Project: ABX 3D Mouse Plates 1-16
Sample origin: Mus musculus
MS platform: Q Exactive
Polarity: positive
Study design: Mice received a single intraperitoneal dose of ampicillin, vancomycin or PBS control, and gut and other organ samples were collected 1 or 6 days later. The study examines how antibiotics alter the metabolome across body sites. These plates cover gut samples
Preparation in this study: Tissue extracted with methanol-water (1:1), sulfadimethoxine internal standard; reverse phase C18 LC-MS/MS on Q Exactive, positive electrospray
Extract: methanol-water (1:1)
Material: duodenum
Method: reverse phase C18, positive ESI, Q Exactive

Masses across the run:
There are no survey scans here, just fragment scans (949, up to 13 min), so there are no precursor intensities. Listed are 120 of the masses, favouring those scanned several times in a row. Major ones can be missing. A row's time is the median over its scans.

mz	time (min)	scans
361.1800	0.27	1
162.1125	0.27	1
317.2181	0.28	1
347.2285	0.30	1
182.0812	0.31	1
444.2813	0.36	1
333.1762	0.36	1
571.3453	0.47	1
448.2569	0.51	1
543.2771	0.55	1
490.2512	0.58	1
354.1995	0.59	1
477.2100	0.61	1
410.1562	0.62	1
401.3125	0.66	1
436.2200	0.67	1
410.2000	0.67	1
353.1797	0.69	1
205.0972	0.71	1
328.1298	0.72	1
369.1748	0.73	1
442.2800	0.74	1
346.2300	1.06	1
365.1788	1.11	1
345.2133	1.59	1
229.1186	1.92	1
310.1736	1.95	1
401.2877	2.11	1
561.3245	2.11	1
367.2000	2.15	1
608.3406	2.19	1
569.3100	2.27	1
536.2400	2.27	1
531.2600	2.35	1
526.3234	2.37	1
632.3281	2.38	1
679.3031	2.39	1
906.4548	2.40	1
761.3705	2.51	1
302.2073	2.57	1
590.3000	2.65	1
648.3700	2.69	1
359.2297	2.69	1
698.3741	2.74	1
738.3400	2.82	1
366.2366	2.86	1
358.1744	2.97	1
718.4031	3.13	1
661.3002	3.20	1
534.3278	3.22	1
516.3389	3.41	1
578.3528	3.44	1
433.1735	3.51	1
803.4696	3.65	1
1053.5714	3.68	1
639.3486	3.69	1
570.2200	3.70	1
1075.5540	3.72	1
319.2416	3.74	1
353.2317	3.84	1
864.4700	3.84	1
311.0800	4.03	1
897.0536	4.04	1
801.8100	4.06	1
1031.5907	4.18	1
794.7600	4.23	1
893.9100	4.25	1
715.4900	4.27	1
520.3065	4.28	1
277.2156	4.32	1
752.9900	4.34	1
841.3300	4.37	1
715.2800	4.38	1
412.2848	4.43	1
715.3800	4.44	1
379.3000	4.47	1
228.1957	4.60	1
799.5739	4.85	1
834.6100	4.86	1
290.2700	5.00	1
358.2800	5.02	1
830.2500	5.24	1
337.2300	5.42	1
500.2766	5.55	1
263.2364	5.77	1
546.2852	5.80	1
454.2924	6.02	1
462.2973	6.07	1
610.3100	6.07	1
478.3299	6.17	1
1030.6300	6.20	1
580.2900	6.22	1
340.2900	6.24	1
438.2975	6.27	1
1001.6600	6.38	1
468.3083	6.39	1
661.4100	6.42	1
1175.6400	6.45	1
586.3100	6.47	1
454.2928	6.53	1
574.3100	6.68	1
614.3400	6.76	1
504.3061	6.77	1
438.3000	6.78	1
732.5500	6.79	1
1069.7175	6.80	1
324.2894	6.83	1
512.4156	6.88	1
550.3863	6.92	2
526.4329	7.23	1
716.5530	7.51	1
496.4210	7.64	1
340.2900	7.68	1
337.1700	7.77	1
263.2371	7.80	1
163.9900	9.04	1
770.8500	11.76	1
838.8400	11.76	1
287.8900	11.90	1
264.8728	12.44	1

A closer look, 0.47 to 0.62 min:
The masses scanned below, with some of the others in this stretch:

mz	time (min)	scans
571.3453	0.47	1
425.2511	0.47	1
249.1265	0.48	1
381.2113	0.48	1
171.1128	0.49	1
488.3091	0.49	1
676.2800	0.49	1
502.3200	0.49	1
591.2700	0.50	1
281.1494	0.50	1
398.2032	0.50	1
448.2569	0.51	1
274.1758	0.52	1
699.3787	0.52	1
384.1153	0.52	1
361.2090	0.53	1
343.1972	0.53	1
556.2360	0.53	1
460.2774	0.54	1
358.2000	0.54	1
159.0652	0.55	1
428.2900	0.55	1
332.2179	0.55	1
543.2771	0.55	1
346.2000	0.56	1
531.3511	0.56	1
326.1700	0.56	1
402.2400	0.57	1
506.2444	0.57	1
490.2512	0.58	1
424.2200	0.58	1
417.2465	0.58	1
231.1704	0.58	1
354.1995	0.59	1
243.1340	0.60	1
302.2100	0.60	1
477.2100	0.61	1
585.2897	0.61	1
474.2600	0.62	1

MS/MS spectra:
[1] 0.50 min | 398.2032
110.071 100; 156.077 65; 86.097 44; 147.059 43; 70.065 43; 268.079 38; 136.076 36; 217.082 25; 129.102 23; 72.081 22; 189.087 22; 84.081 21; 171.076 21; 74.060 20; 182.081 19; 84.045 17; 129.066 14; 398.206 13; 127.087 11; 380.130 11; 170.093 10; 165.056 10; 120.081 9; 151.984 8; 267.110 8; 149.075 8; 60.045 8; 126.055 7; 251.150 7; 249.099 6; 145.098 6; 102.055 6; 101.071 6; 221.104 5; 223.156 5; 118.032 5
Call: Tentatively CC(C)CC(NC(=O)C(N)Cc1cnc[nH]1)C(=O)NC(CCC(=O)O)C(=O)O or a related isomer (C17H27N5O6, [M+H]+).
Assigned peaks: 398.206 C17H28N5O6+ precursor; 267.110 C11H15N4O4+ (loss of C6H13NO2); 251.150 C12H19N4O2+ (loss of C5H9NO4); 249.099 C11H13N4O3+ (loss of C6H15NO3); 223.156 C11H19N4O+ (loss of C6H9NO5); 221.104 C10H13N4O2+ (loss of C7H15NO4); 217.082 C8H13N2O5+ (loss of C9H15N3O); 189.087 C7H13N2O4+; 182.081 C9H12NO3+; 171.076 C7H11N2O3+; 170.093 C7H12N3O2+; 165.056 C9H9O3+; 156.077 C6H10N3O2+; 145.098 C6H13N2O2+; 136.076 C8H10NO+; 129.066 C5H9N2O2+; 127.087 C6H11N2O+; 126.055 C6H8NO2+; 120.081 C8H10N+; 110.071 C5H8N3+; 102.055 C4H8NO2+; 101.071 C4H9N2O+; 86.097 C5H12N+; 84.081 C5H10N+; 84.045 C4H6NO+; 74.060 C3H8NO+; 72.081 C4H10N+; 70.065 C4H8N+; 60.045 C2H6NO+

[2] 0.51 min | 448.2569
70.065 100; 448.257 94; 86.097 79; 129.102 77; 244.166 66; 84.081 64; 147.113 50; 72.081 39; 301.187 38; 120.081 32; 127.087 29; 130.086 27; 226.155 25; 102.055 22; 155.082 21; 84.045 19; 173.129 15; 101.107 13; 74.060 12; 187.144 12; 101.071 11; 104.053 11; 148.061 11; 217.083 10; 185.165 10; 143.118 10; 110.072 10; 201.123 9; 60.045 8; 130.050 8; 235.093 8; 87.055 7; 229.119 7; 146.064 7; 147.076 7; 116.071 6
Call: Low-mass fragments fit 173.129 C8H17N2O2+, 155.082 C7H11N2O2+, 148.061 C5H10NO4+, 147.113 C6H15N2O2+, 147.076 C5H11N2O3+, 143.118 C7H15N2O+, 130.086 C6H12NO2+, 130.050 C5H8NO3+, 127.087 C6H11N2O+, 120.081 C8H10N+, 116.071 C5H10NO2+, 110.072 C5H8N3+, 102.055 C4H8NO2+, 101.107 C5H13N2+, 101.071 C4H9N2O+, 87.055 C3H7N2O+, 86.097 C5H12N+, 84.081 C5H10N+, 84.045 C4H6NO+, 74.060 C3H8NO+, 72.081 C4H10N+, 70.065 C4H8N+, 60.045 C2H6NO+. Commonly read as 120.081 (phenylalanine immonium), 86.097 (leucine or isoleucine immonium), 84.081 (lysine or pipecolate immonium), though other structures fit. No confident formula. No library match.

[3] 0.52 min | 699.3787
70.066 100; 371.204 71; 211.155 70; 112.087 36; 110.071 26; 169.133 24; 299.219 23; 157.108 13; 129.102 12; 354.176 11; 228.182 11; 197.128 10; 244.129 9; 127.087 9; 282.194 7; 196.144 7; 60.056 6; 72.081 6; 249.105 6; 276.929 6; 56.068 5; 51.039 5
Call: Low-mass fragments fit 157.108 C6H13N4O+, 127.087 C6H11N2O+, 112.087 C5H10N3+, 110.071 C5H8N3+, 72.081 C4H10N+, 70.066 C4H8N+. Commonly read as 110.071 (histidine immonium), 70.066 (proline immonium), though other structures fit. No confident formula. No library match.

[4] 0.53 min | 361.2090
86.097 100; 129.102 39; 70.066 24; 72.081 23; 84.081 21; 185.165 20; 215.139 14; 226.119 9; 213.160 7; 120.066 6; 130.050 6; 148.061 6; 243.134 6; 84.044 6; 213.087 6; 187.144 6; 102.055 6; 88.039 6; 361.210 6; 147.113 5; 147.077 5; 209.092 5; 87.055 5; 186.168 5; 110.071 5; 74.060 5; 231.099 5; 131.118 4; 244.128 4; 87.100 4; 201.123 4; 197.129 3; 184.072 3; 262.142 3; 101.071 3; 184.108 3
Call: Tentative composition C15H29N4O6+.
Assigned peaks: 361.210 C15H29N4O6+ precursor; 243.134 C11H19N2O4+ (loss of C4H10N2O2); 231.099 C9H15N2O5+ (loss of C6H14N2O); 226.119 C10H16N3O3+ (loss of C5H13NO3); 215.139 C10H19N2O3+ (loss of C5H10N2O3); 213.160 C11H21N2O2+ (loss of C4H8N2O4); 213.087 C9H13N2O4+ (loss of C6H16N2O2); 187.144 C9H19N2O2+ (loss of C6H10N2O4); 185.165 C10H21N2O+ (loss of C5H8N2O5); 148.061 C5H10NO4+; 147.113 C6H15N2O2+; 147.077 C5H11N2O3+; 131.118 C6H15N2O+; 130.050 C5H8NO3+; 120.066 C4H10NO3+; 110.071 C5H8N3+; 102.055 C4H8NO2+; 88.039 C3H6NO2+; 87.055 C3H7N2O+; 86.097 C5H12N+; 84.081 C5H10N+; 84.044 C4H6NO+; 74.060 C3H8NO+; 72.081 C4H10N+; 70.066 C4H8N+

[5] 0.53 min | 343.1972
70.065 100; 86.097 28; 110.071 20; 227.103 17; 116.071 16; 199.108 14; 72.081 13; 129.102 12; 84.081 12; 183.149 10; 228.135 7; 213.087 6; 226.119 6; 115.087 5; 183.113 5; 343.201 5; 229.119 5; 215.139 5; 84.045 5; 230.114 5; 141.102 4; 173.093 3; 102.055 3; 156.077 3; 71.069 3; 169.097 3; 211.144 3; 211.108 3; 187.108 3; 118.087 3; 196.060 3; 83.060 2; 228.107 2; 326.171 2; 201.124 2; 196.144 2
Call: Tentatively Leu-Asn-Pro, CC(C)CC(N)C(=O)NC(CC(N)=O)C(=O)N1CCCC1C(=O)O or a related isomer (C15H26N4O5, [M+H]+).
Possible structures for C15H26N4O5 [M+H]+ (probability): Leu-Asn-Pro, CC(C)CC(N)C(=O)NC(CC(N)=O)C(=O)N1CCCC1C(=O)O, p=38%; Ile-Asn-Pro, CCC(C)C(N)C(=O)NC(CC(N)=O)C(=O)N1CCCC1C(=O)O, p=7%; not listed, p=55%
Assigned peaks: 343.201 C15H27N4O5+ precursor; 230.114 C9H16N3O4+ (loss of C6H11NO); 229.119 C10H17N2O4+ (loss of C5H10N2O); 228.135 C10H18N3O3+ (loss of C5H9NO2); 227.103 C10H15N2O4+ (loss of C5H12N2O); 226.119 C10H16N3O3+ (loss of C5H11NO2); 215.139 C10H19N2O3+ (loss of C5H8N2O2); 213.087 C9H13N2O4+ (loss of C6H14N2O); 199.108 C9H15N2O3+ (loss of C6H12N2O2); 183.149 C10H19N2O+ (loss of C5H8N2O4); 183.113 C9H15N2O2+ (loss of C6H12N2O3); 141.102 C7H13N2O+; 116.071 C5H10NO2+; 115.087 C5H11N2O+; 110.071 C5H8N3+; 86.097 C5H12N+; 84.081 C5H10N+; 84.045 C4H6NO+; 72.081 C4H10N+; 70.065 C4H8N+

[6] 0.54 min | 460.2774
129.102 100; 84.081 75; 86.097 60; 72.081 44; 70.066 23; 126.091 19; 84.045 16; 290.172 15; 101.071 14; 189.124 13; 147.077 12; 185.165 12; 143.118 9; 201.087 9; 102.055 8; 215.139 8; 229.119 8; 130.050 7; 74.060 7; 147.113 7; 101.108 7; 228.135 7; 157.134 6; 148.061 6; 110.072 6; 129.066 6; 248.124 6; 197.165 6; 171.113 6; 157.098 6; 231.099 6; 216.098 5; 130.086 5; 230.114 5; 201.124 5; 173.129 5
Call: Tentative composition C20H38N5O7+. A better scan would help confirm this.
Assigned peaks: 290.172 C12H24N3O5+ (loss of C8H14N2O2); 248.124 C9H18N3O5+; 230.114 C9H16N3O4+; 229.119 C10H17N2O4+; 228.135 C10H18N3O3+; 216.098 C8H14N3O4+; 215.139 C10H19N2O3+; 201.124 C9H17N2O3+; 201.087 C8H13N2O4+; 197.165 C11H21N2O+; 189.124 C8H17N2O3+; 185.165 C10H21N2O+; 173.129 C8H17N2O2+; 171.113 C8H15N2O2+; 157.134 C8H17N2O+; 157.098 C7H13N2O2+; 148.061 C5H10NO4+; 147.113 C6H15N2O2+; 147.077 C5H11N2O3+; 143.118 C7H15N2O+; 130.086 C6H12NO2+; 130.050 C5H8NO3+; 129.066 C5H9N2O2+; 126.091 C7H12NO+; 110.072 C5H8N3+; 102.055 C4H8NO2+; 101.108 C5H13N2+; 101.071 C4H9N2O+; 86.097 C5H12N+; 84.081 C5H10N+; 84.045 C4H6NO+; 74.060 C3H8NO+; 72.081 C4H10N+; 70.066 C4H8N+

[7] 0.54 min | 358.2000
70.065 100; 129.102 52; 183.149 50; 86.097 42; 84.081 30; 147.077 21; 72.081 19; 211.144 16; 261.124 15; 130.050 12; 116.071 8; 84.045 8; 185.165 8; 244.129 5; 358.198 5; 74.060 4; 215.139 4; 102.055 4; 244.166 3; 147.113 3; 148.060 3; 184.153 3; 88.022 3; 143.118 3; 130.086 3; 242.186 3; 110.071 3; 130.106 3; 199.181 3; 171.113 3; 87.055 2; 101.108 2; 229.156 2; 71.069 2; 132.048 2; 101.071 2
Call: Tentative composition C16H28N3O6+.
Assigned peaks: 358.198 C16H28N3O6+ precursor; 261.124 C14H17N2O3+; 244.129 C10H18N3O4+ (loss of C6H10O2); 211.144 C11H19N2O2+ (loss of C5H9NO4); 185.165 C10H21N2O+ (loss of C6H7NO5); 183.149 C10H19N2O+ (loss of C6H9NO5); 147.077 C5H11N2O3+; 130.050 C5H8NO3+; 116.071 C5H10NO2+; 86.097 C5H12N+; 84.081 C5H10N+; 84.045 C4H6NO+; 72.081 C4H10N+; 70.065 C4H8N+

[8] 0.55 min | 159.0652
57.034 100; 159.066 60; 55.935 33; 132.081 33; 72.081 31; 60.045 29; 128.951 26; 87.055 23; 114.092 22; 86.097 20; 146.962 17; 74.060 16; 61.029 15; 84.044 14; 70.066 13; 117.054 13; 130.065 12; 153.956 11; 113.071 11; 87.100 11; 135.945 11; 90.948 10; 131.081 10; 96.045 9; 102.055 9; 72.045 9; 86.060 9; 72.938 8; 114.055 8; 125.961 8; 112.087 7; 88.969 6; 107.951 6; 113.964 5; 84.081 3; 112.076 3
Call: Mass differences fit C2H2O to 117.054. Low-mass fragments fit 117.054 C5H9O3+, 114.055 C5H8NO2+, 113.071 C5H9N2O+, 102.055 C4H8NO2+, 96.045 C5H6NO+, 87.055 C3H7N2O+, 86.060 C4H8NO+, 84.044 C4H6NO+, 61.029 C2H5O2+, 57.034 C3H5O+. No confident formula. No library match.

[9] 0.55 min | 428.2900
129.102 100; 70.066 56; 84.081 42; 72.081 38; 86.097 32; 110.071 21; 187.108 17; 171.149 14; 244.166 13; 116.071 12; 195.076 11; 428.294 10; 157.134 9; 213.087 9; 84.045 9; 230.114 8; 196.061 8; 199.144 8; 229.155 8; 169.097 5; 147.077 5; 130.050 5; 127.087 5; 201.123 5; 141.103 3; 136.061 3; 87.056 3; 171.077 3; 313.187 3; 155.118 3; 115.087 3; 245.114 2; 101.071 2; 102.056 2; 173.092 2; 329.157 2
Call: Low-mass fragments fit 171.149 C9H19N2O+, 169.097 C8H13N2O2+, 157.134 C8H17N2O+, 147.077 C5H11N2O3+, 116.071 C5H10NO2+, 110.071 C5H8N3+, 86.097 C5H12N+, 84.081 C5H10N+, 84.045 C4H6NO+, 72.081 C4H10N+, 70.066 C4H8N+. Commonly read as 110.071 (histidine immonium), 86.097 (leucine or isoleucine immonium), 84.081 (lysine or pipecolate immonium), though other structures fit. Formula candidates: C25H38N3O3+ 0.11. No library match.

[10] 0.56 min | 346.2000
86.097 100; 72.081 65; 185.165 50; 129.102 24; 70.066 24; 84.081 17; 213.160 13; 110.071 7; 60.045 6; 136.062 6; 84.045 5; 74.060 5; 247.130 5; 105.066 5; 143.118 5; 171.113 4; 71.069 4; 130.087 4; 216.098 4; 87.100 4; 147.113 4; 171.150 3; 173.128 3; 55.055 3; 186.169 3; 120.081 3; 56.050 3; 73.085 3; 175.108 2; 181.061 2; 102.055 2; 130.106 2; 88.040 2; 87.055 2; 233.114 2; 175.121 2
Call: Low-mass fragments fit 136.062 C5H6N5+, 110.071 C5H8N3+, 86.097 C5H12N+, 84.081 C5H10N+, 84.045 C4H6NO+, 74.060 C3H8NO+, 72.081 C4H10N+, 70.066 C4H8N+, 60.045 C2H6NO+. Commonly read as 86.097 (leucine or isoleucine immonium), 84.081 (lysine or pipecolate immonium), 70.066 (proline immonium), though other structures fit. No confident formula. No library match.

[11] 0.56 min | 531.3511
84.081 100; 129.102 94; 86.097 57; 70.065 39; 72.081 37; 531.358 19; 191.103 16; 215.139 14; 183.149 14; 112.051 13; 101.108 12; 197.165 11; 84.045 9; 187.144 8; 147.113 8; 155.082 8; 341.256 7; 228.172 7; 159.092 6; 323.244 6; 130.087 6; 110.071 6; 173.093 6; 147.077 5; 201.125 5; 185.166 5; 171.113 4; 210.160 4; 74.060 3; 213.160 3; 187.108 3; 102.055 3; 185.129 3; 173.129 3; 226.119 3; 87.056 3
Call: Likely formula C24H46N6O7 ([M+H]+, ion C24H47N6O7+).
Assigned peaks: 228.172 C11H22N3O2+; 215.139 C10H19N2O3+; 197.165 C11H21N2O+; 187.144 C9H19N2O2+; 185.166 C10H21N2O+; 183.149 C10H19N2O+; 173.093 C7H13N2O3+; 159.092 C10H11N2+; 155.082 C7H11N2O2+; 147.113 C6H15N2O2+; 147.077 C5H11N2O3+; 130.087 C6H12NO2+; 112.051 C4H6N3O+; 110.071 C5H8N3+; 101.108 C5H13N2+; 86.097 C5H12N+; 84.081 C5H10N+; 84.045 C4H6NO+; 72.081 C4H10N+; 70.065 C4H8N+

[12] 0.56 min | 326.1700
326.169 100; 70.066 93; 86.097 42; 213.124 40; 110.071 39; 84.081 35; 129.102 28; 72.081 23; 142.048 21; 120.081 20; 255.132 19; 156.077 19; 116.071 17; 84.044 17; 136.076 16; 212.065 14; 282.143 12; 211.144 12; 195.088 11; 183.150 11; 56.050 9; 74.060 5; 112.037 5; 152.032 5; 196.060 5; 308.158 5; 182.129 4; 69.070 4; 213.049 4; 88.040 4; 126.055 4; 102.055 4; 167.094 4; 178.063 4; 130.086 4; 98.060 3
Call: Comes out with scan 5, and together they fit one molecule, C15H26N4O5, as [M+H]+ there and [M+H-NH3]+ here. Without that clue: Likely formula C13H25N3O5 ([M+Na]+, ion C13H25N3NaO5+).
Assigned peaks: 326.169 C13H25N3NaO5+ precursor; 308.158 C13H23N3NaO4+ (loss of H2O); 282.143 C11H21N3NaO4+ (loss of C2H4O); 255.132 C10H20N2NaO4+ (loss of C3H5NO); 213.124 C10H17N2O3+ (loss of C3H8NNaO2); 213.049 C6H10N2NaO5+ (loss of C7H15N); 212.065 C6H11N3NaO4+ (loss of C7H14O); 211.144 C11H19N2O2+ (loss of C2H6NNaO3); 195.088 C10H13NO3+•; 183.150 C10H19N2O+ (loss of C3H6NNaO4); 182.129 C9H16N3O+ (loss of C4H9NaO4); 156.077 C6H10N3O2+ (loss of C7H15NaO3); 152.032 C5H7NNaO3+ (loss of C8H18N2O2); 142.048 C4H9NNaO3+ (loss of C9H16N2O2); 136.076 C8H10NO+; 126.055 C6H8NO2+; 120.081 C8H10N+; 116.071 C5H10NO2+; 112.037 C3H7NNaO2+; 110.071 C5H8N3+; 102.055 C4H8NO2+; 88.040 C3H6NO2+; 86.097 C5H12N+; 84.081 C5H10N+; 84.044 C4H6NO+; 74.060 C3H8NO+; 72.081 C4H10N+; 70.066 C4H8N+; 69.070 C5H9+; 56.050 C3H6N+

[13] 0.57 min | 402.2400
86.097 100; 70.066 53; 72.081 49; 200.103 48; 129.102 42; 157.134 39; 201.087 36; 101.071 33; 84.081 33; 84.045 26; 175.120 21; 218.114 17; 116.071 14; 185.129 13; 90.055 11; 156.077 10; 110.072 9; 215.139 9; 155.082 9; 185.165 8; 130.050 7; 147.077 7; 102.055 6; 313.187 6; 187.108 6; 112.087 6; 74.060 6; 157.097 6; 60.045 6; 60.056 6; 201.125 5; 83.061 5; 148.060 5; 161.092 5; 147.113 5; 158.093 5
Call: Low-mass fragments fit 161.092 C6H13N2O3+, 157.134 C8H17N2O+, 157.097 C7H13N2O2+, 156.077 C6H10N3O2+, 155.082 C7H11N2O2+, 147.077 C5H11N2O3+, 130.050 C5H8NO3+, 116.071 C5H10NO2+, 112.087 C5H10N3+, 110.072 C5H8N3+, 102.055 C4H8NO2+, 101.071 C4H9N2O+, 90.055 C3H8NO2+, 86.097 C5H12N+, 84.081 C5H10N+, 84.045 C4H6NO+, 83.061 C4H7N2+, 74.060 C3H8NO+, 72.081 C4H10N+, 70.066 C4H8N+, 60.045 C2H6NO+. Commonly read as 86.097 (leucine or isoleucine immonium), 84.081 (lysine or pipecolate immonium), 84.045 (glutamate or glutamine fragment), though other structures fit. No confident formula. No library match.

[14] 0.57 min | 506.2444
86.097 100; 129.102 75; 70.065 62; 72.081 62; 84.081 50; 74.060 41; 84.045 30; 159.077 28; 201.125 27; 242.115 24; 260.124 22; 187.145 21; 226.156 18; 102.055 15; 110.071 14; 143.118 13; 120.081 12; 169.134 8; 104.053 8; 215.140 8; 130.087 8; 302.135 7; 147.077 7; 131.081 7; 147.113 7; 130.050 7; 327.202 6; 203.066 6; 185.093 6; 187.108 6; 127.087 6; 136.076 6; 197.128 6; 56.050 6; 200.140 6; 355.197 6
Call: Tentative composition C20H36N5O10+.
Assigned peaks: 302.135 C12H20N3O6+; 260.124 C10H18N3O5+; 242.115 C10H16N3O4+; 226.156 C11H20N3O2+; 215.140 C10H19N2O3+; 203.066 C7H11N2O5+; 201.125 C9H17N2O3+; 200.140 C9H18N3O2+; 197.128 C10H17N2O2+; 187.145 C9H19N2O2+; 187.108 C8H15N2O3+; 185.093 C8H13N2O3+; 169.134 C9H17N2O+; 159.077 C6H11N2O3+; 147.113 C6H15N2O2+; 147.077 C5H11N2O3+; 143.118 C7H15N2O+; 136.076 C8H10NO+; 131.081 C5H11N2O2+; 130.087 C6H12NO2+; 130.050 C5H8NO3+; 127.087 C6H11N2O+; 120.081 C8H10N+; 110.071 C5H8N3+; 102.055 C4H8NO2+; 86.097 C5H12N+; 84.081 C5H10N+; 84.045 C4H6NO+; 74.060 C3H8NO+; 72.081 C4H10N+; 70.065 C4H8N+; 56.050 C3H6N+

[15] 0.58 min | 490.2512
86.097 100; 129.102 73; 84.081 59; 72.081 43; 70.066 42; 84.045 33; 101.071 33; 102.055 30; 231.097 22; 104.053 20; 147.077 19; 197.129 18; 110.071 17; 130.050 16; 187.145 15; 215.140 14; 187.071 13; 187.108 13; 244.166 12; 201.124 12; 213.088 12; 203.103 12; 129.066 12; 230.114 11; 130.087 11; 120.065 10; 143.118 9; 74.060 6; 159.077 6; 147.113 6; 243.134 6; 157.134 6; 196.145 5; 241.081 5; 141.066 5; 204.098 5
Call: Tentative composition C20H36N5O9+. A better scan would help confirm this.
Assigned peaks: 244.166 C11H22N3O3+; 243.134 C11H19N2O4+; 241.081 C10H13N2O5+; 231.097 C9H15N2O5+; 230.114 C9H16N3O4+; 215.140 C10H19N2O3+; 213.088 C9H13N2O4+; 204.098 C7H14N3O4+; 203.103 C8H15N2O4+; 201.124 C9H17N2O3+; 197.129 C10H17N2O2+; 196.145 C10H18N3O+; 187.145 C9H19N2O2+; 187.108 C8H15N2O3+; 187.071 C7H11N2O4+; 159.077 C6H11N2O3+; 157.134 C8H17N2O+; 147.113 C6H15N2O2+; 147.077 C5H11N2O3+; 143.118 C7H15N2O+; 141.066 C6H9N2O2+; 130.087 C6H12NO2+; 130.050 C5H8NO3+; 129.066 C5H9N2O2+; 120.065 C4H10NO3+; 110.071 C5H8N3+; 102.055 C4H8NO2+; 101.071 C4H9N2O+; 86.097 C5H12N+; 84.081 C5H10N+; 84.045 C4H6NO+; 74.060 C3H8NO+; 72.081 C4H10N+; 70.066 C4H8N+

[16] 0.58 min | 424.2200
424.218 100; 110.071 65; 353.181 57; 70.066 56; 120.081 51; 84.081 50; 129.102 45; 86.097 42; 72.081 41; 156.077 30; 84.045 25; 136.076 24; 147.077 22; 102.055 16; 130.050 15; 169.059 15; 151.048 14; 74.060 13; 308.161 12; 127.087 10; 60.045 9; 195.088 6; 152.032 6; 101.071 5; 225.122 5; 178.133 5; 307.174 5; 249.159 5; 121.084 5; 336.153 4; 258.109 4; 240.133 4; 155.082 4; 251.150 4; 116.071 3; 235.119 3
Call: Low-mass fragments fit 156.077 C6H10N3O2+, 155.082 C7H11N2O2+, 147.077 C5H11N2O3+, 136.076 C8H10NO+, 130.050 C5H8NO3+, 127.087 C6H11N2O+, 120.081 C8H10N+, 116.071 C5H10NO2+, 110.071 C5H8N3+, 102.055 C4H8NO2+, 101.071 C4H9N2O+, 86.097 C5H12N+, 84.081 C5H10N+, 84.045 C4H6NO+, 74.060 C3H8NO+, 72.081 C4H10N+, 70.066 C4H8N+, 60.045 C2H6NO+. Commonly read as 136.076 (tyrosine immonium), 120.081 (phenylalanine immonium), 110.071 (histidine immonium), though other structures fit. No confident formula. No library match.

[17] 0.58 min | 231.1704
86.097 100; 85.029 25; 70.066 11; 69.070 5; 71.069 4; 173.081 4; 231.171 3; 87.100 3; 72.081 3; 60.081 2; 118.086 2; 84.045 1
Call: Likely formula C11H22N2O3 ([M+H]+, ion C11H23N2O3+).
Possible structures for C11H22N2O3 [M+H]+ (probability): H-Ile-Val-OH, CCC(C)C(N)C(=O)NC(C(=O)O)C(C)C, p=11%; Leucylvaline, CC(C)CC(N)C(=O)NC(C(=O)O)C(C)C, p=5%; not listed, p=84%
Assigned peaks: 231.171 C11H23N2O3+ precursor; 86.097 C5H12N+ (loss of C6H11NO3); 85.029 C4H5O2+ (loss of C7H18N2O); 70.066 C4H8N+ (loss of C7H15NO3); 69.070 C5H9+ (loss of C6H14N2O3)

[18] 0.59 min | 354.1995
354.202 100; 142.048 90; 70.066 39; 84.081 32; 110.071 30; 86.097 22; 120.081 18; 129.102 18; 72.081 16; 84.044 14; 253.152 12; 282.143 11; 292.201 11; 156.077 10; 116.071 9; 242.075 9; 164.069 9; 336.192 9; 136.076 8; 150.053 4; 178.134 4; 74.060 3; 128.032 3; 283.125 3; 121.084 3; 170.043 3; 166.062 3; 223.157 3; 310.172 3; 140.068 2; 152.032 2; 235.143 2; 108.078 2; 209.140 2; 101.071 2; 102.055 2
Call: Likely formula C15H29N3O5 ([M+Na]+, ion C15H29N3NaO5+).
Assigned peaks: 354.202 C15H29N3NaO5+ precursor; 292.201 C14H27N3NaO2+ (loss of CH2O3); 282.143 C11H21N3NaO4+ (loss of C4H8O); 253.152 C11H22N2NaO3+ (loss of C4H7NO2); 242.075 C7H13N3NaO5+ (loss of C8H16); 178.134 C10H16N3+; 164.069 C7H11NNaO2+ (loss of C8H18N2O3); 156.077 C6H10N3O2+ (loss of C9H19NaO3); 150.053 C6H9NNaO2+; 142.048 C4H9NNaO3+; 136.076 C8H10NO+; 120.081 C8H10N+; 116.071 C5H10NO2+; 110.071 C5H8N3+; 86.097 C5H12N+; 84.081 C5H10N+; 84.044 C4H6NO+; 72.081 C4H10N+; 70.066 C4H8N+

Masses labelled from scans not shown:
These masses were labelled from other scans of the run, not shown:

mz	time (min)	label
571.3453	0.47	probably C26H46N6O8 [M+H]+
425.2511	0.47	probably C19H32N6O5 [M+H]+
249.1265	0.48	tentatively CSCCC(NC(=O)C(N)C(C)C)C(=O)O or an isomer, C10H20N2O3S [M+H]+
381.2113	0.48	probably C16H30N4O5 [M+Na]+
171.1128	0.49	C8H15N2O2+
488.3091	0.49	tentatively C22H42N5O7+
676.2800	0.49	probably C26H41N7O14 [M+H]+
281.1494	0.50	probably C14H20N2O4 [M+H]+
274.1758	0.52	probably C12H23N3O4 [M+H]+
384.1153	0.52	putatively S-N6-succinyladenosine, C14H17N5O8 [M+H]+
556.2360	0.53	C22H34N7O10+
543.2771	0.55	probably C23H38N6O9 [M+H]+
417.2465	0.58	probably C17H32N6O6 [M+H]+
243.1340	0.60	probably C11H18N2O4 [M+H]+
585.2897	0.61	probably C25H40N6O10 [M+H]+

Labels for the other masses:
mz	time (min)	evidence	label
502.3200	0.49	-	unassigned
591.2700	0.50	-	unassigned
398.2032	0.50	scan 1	tentatively CC(C)CC(NC(=O)C(N)Cc1cnc[nH]1)C(=O)NC(CCC(=O)O)C(=O)O or an isomer, C17H27N5O6 [M+H]+
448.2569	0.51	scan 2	unassigned
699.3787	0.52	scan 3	unassigned
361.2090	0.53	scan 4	tentatively C15H29N4O6+
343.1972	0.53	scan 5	tentatively Leu-Asn-Pro or an isomer, C15H26N4O5 [M+H]+
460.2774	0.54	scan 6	tentatively C20H38N5O7+
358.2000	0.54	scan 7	tentatively C16H28N3O6+
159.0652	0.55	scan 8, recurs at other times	unassigned (perhaps background, or a peak's tail)
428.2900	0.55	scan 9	unassigned
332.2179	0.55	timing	probably [M+H]+ of the molecule that gives 354.1995 (C15H29N3O5)
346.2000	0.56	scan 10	unassigned
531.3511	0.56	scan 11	probably C24H46N6O7 [M+H]+
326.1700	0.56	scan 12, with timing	probably C13H25N3O5 [M+Na]+, though it may just be [M+H-NH3]+ of the molecule that gives 343.1972 (tentatively Leu-Asn-Pro or an isomer)
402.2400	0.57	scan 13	unassigned
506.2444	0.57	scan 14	tentatively C20H36N5O10+
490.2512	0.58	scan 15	tentatively C20H36N5O9+
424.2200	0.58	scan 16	unassigned
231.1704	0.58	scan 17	probably C11H22N2O3 [M+H]+
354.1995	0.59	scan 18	probably C15H29N3O5 [M+Na]+
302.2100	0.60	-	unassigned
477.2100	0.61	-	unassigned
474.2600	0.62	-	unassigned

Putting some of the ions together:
- At 0.59 min, 2 masses probably come from one molecule, C15H29N3O5: 354.1995 [M+Na]+ and 332.2179 [M+H]+.